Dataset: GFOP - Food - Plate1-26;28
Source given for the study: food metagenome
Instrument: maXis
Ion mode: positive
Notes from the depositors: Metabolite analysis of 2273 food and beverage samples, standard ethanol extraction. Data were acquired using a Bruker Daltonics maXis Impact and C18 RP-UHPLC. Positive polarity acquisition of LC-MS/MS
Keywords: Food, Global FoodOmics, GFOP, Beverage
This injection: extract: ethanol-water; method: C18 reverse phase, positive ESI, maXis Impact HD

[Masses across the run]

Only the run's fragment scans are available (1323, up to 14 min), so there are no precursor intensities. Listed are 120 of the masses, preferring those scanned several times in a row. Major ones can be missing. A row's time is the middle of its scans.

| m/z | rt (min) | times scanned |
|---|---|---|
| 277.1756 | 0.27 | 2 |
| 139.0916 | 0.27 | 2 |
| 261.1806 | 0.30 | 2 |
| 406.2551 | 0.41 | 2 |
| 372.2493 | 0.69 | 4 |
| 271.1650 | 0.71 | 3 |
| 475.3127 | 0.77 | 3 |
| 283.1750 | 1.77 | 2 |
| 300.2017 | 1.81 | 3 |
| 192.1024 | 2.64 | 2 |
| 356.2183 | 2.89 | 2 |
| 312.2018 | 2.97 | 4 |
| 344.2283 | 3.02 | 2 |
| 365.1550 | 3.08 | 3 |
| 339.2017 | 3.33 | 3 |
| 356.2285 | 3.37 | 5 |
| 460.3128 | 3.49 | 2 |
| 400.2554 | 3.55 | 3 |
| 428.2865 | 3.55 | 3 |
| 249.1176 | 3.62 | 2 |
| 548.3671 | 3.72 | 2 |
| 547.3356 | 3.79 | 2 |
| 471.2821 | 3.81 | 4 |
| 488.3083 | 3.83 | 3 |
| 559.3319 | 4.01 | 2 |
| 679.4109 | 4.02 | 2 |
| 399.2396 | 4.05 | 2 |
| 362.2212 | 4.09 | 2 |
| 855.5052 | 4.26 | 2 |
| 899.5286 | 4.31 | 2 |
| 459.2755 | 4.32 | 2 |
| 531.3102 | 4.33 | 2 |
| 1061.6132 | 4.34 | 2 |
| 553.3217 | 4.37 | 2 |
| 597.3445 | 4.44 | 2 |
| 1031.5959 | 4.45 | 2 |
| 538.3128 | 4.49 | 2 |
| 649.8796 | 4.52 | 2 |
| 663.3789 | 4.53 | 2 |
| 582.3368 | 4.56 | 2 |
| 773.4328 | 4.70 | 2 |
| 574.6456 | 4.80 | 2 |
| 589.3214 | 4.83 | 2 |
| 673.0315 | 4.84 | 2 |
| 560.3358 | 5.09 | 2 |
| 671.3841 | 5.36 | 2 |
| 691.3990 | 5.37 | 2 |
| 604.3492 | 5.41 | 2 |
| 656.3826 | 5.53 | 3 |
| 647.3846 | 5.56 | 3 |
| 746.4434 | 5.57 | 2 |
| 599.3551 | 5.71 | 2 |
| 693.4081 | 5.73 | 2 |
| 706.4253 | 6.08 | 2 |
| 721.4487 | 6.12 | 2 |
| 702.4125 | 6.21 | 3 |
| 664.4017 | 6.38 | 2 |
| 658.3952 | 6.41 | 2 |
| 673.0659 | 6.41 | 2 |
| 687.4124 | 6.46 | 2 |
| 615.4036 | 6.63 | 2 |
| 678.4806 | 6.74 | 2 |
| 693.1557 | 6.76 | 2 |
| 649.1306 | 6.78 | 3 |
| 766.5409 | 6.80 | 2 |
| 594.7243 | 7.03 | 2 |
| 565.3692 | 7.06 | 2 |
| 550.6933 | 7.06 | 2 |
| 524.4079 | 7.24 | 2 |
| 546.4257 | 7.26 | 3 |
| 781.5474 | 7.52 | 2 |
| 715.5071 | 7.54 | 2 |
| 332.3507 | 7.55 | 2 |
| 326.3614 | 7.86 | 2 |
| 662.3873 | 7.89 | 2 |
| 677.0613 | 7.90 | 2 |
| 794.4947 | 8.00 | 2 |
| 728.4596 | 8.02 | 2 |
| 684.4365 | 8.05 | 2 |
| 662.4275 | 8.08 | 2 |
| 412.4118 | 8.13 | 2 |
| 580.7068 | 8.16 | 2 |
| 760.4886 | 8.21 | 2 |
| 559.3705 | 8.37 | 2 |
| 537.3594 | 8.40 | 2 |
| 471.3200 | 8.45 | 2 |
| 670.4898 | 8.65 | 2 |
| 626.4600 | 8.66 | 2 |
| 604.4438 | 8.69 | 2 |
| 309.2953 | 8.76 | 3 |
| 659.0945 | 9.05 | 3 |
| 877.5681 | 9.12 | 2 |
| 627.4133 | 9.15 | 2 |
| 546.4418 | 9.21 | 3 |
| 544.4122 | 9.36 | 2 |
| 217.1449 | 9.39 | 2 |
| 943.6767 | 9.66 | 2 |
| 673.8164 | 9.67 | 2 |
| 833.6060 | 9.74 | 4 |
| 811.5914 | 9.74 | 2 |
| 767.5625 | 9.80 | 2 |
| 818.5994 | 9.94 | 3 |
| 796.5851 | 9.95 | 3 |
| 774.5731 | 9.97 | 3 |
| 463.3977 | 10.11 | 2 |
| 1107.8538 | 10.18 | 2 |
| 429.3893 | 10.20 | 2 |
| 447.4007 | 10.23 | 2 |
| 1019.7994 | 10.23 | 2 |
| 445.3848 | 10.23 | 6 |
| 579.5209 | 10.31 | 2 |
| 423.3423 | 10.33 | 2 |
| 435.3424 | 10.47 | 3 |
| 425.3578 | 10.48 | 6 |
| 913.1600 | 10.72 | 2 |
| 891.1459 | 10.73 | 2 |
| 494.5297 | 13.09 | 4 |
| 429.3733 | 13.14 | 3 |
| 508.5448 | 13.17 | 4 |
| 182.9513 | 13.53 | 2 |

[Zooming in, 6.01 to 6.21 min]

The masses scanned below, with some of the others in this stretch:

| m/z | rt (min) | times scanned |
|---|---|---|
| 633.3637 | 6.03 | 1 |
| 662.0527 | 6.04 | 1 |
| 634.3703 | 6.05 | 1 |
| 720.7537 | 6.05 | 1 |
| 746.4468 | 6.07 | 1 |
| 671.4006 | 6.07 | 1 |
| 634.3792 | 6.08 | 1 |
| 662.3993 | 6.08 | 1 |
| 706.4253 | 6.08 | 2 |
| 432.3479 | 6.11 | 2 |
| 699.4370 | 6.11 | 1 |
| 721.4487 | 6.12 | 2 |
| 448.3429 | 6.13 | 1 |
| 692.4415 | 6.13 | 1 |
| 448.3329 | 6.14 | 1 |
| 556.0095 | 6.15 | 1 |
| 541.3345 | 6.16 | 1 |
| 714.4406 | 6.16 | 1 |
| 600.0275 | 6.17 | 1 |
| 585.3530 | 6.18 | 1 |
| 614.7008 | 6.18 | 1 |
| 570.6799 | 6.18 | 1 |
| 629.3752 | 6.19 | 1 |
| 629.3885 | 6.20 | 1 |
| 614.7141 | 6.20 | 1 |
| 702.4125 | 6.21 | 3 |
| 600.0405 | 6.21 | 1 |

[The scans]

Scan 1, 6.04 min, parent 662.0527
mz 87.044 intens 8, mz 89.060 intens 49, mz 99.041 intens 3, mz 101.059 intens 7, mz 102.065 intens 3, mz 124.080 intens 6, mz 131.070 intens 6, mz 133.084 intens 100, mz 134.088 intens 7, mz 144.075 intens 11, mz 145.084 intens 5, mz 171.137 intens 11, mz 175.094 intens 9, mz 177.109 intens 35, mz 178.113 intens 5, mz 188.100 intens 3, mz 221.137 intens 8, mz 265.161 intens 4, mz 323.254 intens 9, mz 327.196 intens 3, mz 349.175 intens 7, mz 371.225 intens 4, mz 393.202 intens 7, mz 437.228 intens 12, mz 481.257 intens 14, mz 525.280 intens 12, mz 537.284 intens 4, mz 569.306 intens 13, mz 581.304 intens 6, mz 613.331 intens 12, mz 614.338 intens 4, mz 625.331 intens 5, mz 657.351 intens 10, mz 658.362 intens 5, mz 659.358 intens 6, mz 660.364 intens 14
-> Small ions: 89.060 C4H9O2+, 87.044 C4H7O2+. Commonly read as 89.060 (polyethylene glycol unit), though other structures fit. No confident formula. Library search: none.

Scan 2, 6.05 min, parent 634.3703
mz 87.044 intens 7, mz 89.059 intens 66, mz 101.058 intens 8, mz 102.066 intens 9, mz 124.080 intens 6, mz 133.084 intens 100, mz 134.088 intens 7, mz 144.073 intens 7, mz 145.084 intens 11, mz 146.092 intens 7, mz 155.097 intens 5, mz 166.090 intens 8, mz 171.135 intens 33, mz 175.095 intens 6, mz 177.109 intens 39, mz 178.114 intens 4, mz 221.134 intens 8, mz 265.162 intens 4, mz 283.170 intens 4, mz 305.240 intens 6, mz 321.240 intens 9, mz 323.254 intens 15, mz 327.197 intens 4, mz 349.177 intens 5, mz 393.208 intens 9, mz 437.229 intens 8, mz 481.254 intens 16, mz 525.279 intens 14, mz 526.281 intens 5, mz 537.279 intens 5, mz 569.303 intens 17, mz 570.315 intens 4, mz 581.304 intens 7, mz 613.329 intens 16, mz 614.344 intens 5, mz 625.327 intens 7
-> Small ions: 146.092 C5H12N3O2+, 102.066 C3H8N3O+, 89.059 C4H9O2+, 87.044 C4H7O2+. Commonly read as 89.059 (polyethylene glycol unit), though other structures fit. No confident formula. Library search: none.

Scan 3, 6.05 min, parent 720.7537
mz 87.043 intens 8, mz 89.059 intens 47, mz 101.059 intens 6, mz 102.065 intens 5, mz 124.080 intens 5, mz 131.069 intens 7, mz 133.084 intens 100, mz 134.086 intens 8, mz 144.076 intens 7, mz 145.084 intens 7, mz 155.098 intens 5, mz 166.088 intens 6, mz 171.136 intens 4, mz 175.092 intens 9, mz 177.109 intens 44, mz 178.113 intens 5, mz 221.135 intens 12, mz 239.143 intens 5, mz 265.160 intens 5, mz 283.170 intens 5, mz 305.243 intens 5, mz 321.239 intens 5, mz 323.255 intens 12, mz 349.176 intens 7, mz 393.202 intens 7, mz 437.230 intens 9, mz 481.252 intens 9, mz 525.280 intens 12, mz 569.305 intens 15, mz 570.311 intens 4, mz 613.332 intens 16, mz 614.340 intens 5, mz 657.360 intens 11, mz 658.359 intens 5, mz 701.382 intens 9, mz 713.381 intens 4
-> Small ions: 166.088 C9H12NO2+, 89.059 C4H9O2+, 87.043 C4H7O2+. Commonly read as 89.059 (polyethylene glycol unit), though other structures fit. No confident formula. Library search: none.

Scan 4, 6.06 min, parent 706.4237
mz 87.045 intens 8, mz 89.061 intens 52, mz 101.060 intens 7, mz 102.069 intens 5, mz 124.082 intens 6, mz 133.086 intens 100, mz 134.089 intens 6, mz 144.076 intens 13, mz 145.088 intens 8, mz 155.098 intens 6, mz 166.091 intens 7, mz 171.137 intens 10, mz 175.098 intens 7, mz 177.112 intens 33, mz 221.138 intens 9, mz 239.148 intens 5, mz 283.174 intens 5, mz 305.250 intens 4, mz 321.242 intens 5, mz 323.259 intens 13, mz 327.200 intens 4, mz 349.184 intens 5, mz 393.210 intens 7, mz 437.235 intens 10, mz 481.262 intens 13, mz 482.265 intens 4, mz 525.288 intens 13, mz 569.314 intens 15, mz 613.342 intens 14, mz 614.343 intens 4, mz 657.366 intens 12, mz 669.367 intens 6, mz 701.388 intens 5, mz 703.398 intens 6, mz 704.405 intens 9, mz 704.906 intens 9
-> Small ions: 144.076 C5H10N3O2+, 89.061 C4H9O2+, 87.045 C4H7O2+. Commonly read as 89.061 (polyethylene glycol unit), though other structures fit. No confident formula. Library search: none.

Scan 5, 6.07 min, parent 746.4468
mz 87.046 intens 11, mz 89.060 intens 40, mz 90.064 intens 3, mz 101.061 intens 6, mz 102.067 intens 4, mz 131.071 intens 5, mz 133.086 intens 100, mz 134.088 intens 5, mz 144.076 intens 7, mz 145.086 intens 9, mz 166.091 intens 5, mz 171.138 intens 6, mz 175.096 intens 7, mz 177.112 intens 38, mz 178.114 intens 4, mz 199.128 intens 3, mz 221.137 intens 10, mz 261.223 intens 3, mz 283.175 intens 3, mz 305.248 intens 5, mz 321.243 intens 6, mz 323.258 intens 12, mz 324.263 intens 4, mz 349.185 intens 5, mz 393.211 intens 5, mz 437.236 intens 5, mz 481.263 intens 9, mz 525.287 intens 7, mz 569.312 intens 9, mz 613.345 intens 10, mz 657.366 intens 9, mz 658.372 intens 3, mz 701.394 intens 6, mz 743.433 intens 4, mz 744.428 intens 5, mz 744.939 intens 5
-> Small ions: 144.076 C5H10N3O2+, 131.071 C6H11O3+, 101.061 C5H9O2+, 89.060 C4H9O2+. Commonly read as 89.060 (polyethylene glycol unit), though other structures fit. Candidate ion formulas, none certain: C41H64NO11+, score 0.24. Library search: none.

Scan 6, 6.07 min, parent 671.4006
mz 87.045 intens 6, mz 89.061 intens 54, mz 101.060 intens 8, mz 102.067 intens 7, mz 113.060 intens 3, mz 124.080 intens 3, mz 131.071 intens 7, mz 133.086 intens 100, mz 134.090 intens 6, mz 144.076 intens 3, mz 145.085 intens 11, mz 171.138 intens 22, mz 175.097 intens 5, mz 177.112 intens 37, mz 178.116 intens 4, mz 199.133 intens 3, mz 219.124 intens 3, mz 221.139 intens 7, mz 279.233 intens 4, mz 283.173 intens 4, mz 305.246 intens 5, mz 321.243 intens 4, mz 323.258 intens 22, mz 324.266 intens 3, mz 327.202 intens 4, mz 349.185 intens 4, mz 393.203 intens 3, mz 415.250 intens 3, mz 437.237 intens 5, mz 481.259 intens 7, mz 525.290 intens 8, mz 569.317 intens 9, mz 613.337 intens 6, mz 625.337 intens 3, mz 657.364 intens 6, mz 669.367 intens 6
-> Small ions: 89.061 C4H9O2+, 87.045 C4H7O2+. Commonly read as 89.061 (polyethylene glycol unit), though other structures fit. No confident formula. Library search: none.

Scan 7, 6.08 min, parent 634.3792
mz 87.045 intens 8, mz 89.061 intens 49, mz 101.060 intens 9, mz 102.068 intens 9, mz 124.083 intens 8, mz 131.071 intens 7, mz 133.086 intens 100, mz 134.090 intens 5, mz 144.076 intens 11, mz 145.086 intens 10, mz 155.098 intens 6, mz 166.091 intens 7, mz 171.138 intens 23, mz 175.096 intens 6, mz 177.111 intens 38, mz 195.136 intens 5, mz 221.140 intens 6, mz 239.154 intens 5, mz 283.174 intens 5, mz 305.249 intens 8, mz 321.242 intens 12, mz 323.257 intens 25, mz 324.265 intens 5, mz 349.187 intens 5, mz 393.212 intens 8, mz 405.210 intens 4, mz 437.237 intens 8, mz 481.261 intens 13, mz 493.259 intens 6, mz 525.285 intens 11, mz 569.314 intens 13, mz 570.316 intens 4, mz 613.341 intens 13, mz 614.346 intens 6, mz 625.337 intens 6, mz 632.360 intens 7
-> Tentative composition C31H56NO12+.

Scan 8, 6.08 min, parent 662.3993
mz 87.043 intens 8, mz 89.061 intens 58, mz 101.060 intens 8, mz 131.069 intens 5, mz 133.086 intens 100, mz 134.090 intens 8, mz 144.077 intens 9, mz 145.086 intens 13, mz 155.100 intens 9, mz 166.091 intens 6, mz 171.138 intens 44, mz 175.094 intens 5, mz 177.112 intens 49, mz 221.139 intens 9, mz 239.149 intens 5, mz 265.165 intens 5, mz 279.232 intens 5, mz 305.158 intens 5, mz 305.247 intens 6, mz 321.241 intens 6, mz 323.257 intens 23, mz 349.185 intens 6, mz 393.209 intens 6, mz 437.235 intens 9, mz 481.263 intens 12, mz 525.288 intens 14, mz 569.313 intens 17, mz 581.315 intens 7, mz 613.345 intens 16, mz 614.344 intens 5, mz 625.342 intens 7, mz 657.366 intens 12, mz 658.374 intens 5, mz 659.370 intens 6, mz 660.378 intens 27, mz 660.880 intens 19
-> Small ions: 89.061 C4H9O2+, 87.043 C4H7O2+. Commonly read as 89.061 (polyethylene glycol unit), though other structures fit. No confident formula. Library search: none.

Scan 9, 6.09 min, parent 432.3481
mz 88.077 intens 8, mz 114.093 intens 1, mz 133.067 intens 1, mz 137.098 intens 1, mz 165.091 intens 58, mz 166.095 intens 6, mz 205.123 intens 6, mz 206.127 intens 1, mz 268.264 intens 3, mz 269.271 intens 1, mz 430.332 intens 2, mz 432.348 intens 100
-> Tentative composition C27H46NO3+.

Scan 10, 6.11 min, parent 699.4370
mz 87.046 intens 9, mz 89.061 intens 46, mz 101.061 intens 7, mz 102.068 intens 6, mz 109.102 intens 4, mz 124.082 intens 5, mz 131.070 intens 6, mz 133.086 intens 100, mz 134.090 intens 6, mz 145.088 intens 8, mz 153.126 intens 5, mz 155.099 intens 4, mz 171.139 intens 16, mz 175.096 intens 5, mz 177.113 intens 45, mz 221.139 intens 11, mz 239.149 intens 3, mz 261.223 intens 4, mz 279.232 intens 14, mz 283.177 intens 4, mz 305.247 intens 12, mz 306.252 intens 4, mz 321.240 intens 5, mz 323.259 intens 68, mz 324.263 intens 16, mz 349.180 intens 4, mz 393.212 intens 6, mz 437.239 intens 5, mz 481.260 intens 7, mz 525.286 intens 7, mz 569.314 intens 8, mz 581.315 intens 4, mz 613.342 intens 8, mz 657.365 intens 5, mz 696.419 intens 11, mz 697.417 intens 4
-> Likely CCCCCCCCC=CCCCCCCCCOCCOCCOCCOCCOCCOCCOCCOC(=O)CS(=O)(=O)O or a close isomer (C34H66O12S, [M+H]+).

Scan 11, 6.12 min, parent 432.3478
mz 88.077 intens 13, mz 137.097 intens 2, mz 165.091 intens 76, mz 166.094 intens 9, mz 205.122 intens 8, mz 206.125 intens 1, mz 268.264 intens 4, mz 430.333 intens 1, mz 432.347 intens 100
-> Peaks explained: 268.264 C17H34NO+, 205.122 C13H17O2+, 165.091 C10H13O2+, 88.077 C4H10NO+. Tentative composition C27H46NO3+.

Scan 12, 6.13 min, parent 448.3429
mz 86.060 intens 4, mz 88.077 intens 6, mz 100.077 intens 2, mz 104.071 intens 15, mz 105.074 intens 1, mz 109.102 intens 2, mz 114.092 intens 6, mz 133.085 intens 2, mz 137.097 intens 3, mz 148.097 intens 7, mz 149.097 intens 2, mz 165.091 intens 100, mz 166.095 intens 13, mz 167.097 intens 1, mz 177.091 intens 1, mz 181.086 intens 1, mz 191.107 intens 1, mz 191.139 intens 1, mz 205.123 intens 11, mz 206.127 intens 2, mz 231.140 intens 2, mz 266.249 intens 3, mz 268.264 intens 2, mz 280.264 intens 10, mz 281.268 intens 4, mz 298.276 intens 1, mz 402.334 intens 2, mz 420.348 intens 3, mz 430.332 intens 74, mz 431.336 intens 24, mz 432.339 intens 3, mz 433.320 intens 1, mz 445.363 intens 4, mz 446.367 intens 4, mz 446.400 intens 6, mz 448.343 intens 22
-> Assigned ions: 430.332 C27H44NO3+, 165.091 C10H13O2+. Tentative composition C27H46NO4+.

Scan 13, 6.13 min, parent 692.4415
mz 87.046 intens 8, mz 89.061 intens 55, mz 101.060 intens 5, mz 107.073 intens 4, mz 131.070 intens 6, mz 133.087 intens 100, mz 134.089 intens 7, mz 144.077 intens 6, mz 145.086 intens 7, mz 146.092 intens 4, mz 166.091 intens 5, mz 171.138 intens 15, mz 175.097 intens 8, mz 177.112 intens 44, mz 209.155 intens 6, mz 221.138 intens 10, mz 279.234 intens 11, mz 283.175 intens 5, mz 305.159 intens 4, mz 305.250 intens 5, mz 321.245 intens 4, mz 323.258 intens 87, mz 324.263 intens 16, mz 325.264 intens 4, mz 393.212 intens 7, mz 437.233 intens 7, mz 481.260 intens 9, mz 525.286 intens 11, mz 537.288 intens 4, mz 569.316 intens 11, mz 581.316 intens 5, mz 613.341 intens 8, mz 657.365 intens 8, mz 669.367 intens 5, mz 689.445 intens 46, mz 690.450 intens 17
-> Tentative composition C31H66NO15+.
Structure candidates for C31H62O15 [M+NH4]+, most likely first: CC(C)(C)OC(=O)CCOCCOCCOCCOCCOCCOCCOCCOCCOCCOCCOCCOCCO (0.43); none of these (0.57)

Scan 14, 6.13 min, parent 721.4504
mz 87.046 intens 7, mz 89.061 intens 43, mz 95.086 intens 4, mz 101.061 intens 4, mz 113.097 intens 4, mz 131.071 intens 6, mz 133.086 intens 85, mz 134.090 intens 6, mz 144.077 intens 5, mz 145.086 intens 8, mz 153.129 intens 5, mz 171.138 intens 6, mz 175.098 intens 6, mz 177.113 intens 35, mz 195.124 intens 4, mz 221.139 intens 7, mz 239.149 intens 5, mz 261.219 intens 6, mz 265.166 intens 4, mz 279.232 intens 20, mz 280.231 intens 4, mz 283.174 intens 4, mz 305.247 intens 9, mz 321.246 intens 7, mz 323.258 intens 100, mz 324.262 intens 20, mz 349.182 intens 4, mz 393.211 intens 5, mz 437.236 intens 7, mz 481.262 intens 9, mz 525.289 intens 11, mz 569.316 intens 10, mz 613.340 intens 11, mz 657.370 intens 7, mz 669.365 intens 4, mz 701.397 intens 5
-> Small ions: 144.077 C5H10N3O2+, 131.071 C6H11O3+, 89.061 C4H9O2+. Commonly read as 89.061 (polyethylene glycol unit), though other structures fit. No confident formula. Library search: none.

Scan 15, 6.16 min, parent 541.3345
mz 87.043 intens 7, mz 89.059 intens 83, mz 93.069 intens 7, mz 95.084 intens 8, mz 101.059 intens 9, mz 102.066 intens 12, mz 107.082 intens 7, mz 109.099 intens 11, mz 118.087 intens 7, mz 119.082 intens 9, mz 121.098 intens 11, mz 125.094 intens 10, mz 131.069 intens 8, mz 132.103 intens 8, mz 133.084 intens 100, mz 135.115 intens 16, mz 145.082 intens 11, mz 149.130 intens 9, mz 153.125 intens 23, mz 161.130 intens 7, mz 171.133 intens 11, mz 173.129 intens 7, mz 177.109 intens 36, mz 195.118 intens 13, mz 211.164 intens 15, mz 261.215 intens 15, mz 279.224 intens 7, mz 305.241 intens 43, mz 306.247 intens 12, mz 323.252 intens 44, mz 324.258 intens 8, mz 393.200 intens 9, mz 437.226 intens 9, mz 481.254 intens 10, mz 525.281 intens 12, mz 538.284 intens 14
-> Small ions: 132.103 C6H14NO2+, 118.087 C5H12NO2+, 102.066 C3H8N3O+, 89.059 C4H9O2+. Commonly read as 89.059 (polyethylene glycol unit), though other structures fit. No confident formula. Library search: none.

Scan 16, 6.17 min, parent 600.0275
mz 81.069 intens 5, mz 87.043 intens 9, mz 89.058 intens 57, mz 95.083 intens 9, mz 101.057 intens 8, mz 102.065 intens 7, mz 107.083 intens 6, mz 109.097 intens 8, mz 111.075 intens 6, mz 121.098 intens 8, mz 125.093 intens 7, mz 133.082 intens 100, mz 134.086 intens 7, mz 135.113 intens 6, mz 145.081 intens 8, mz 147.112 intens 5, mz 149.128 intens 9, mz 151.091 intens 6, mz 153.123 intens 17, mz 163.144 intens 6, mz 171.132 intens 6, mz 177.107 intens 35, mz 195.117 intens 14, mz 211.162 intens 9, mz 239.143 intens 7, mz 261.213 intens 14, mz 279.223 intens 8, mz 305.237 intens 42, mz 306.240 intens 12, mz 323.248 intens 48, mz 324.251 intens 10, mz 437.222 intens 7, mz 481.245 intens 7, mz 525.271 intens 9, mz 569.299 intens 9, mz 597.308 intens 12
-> Small ions: 163.144 C7H19N2O2+, 149.128 C6H17N2O2+, 147.112 C6H15N2O2+, 135.113 C5H15N2O2+. No confident formula. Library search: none.

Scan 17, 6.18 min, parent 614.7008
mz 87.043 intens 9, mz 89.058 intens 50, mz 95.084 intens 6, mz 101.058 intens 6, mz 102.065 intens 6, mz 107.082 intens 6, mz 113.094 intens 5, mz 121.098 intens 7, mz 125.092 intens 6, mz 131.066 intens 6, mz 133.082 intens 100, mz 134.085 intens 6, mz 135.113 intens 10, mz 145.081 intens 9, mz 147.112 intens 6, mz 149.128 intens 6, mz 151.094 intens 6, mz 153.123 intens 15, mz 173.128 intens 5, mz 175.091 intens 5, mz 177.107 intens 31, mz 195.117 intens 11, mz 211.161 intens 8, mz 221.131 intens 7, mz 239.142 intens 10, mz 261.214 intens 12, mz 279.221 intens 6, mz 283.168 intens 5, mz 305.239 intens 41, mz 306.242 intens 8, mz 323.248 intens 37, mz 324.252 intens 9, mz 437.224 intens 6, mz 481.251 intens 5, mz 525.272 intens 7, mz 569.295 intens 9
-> Small ions: 149.128 C6H17N2O2+, 147.112 C6H15N2O2+, 135.113 C5H15N2O2+. No confident formula. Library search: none.

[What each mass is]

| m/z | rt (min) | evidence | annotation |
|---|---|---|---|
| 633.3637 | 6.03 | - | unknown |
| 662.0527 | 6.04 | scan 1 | unknown |
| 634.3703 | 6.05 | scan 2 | unknown |
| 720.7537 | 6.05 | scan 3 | unknown |
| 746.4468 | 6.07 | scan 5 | unknown |
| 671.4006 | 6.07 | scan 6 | unknown |
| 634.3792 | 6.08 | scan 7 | tentatively C31H56NO12+ |
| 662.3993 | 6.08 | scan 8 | unknown |
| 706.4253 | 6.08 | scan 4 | unknown |
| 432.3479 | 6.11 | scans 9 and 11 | tentatively C27H46NO3+ |
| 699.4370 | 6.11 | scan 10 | likely CCCCCCCCC=CCCCCCCCCOCCOCCOCCOCCOCCOCCOCCOC(=O)CS(=O)(=O)O or an isomer, C34H66O12S [M+H]+, usually a lab contaminant |
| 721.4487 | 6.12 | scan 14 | unknown |
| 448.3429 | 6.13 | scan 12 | tentatively C27H46NO4+ |
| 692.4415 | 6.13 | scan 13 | tentatively C31H66NO15+ |
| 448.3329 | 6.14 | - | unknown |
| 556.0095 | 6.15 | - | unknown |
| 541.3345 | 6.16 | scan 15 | unknown |
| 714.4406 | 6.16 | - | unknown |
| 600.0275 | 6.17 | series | likely an ethoxylated polymer, one of a series 44.026 Da apart in neutral mass |
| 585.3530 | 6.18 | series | likely an ethoxylated polymer, one of a series 44.026 Da apart in neutral mass |
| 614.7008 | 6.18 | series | likely an ethoxylated polymer, one of a series 44.026 Da apart in neutral mass |
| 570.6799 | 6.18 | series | likely an ethoxylated polymer, one of a series 44.026 Da apart in neutral mass |
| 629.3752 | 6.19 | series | likely an ethoxylated polymer, one of a series 44.026 Da apart in neutral mass |
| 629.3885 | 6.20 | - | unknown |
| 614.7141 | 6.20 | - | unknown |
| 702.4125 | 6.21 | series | likely an ethoxylated polymer, one of a series 44.026 Da apart in neutral mass |
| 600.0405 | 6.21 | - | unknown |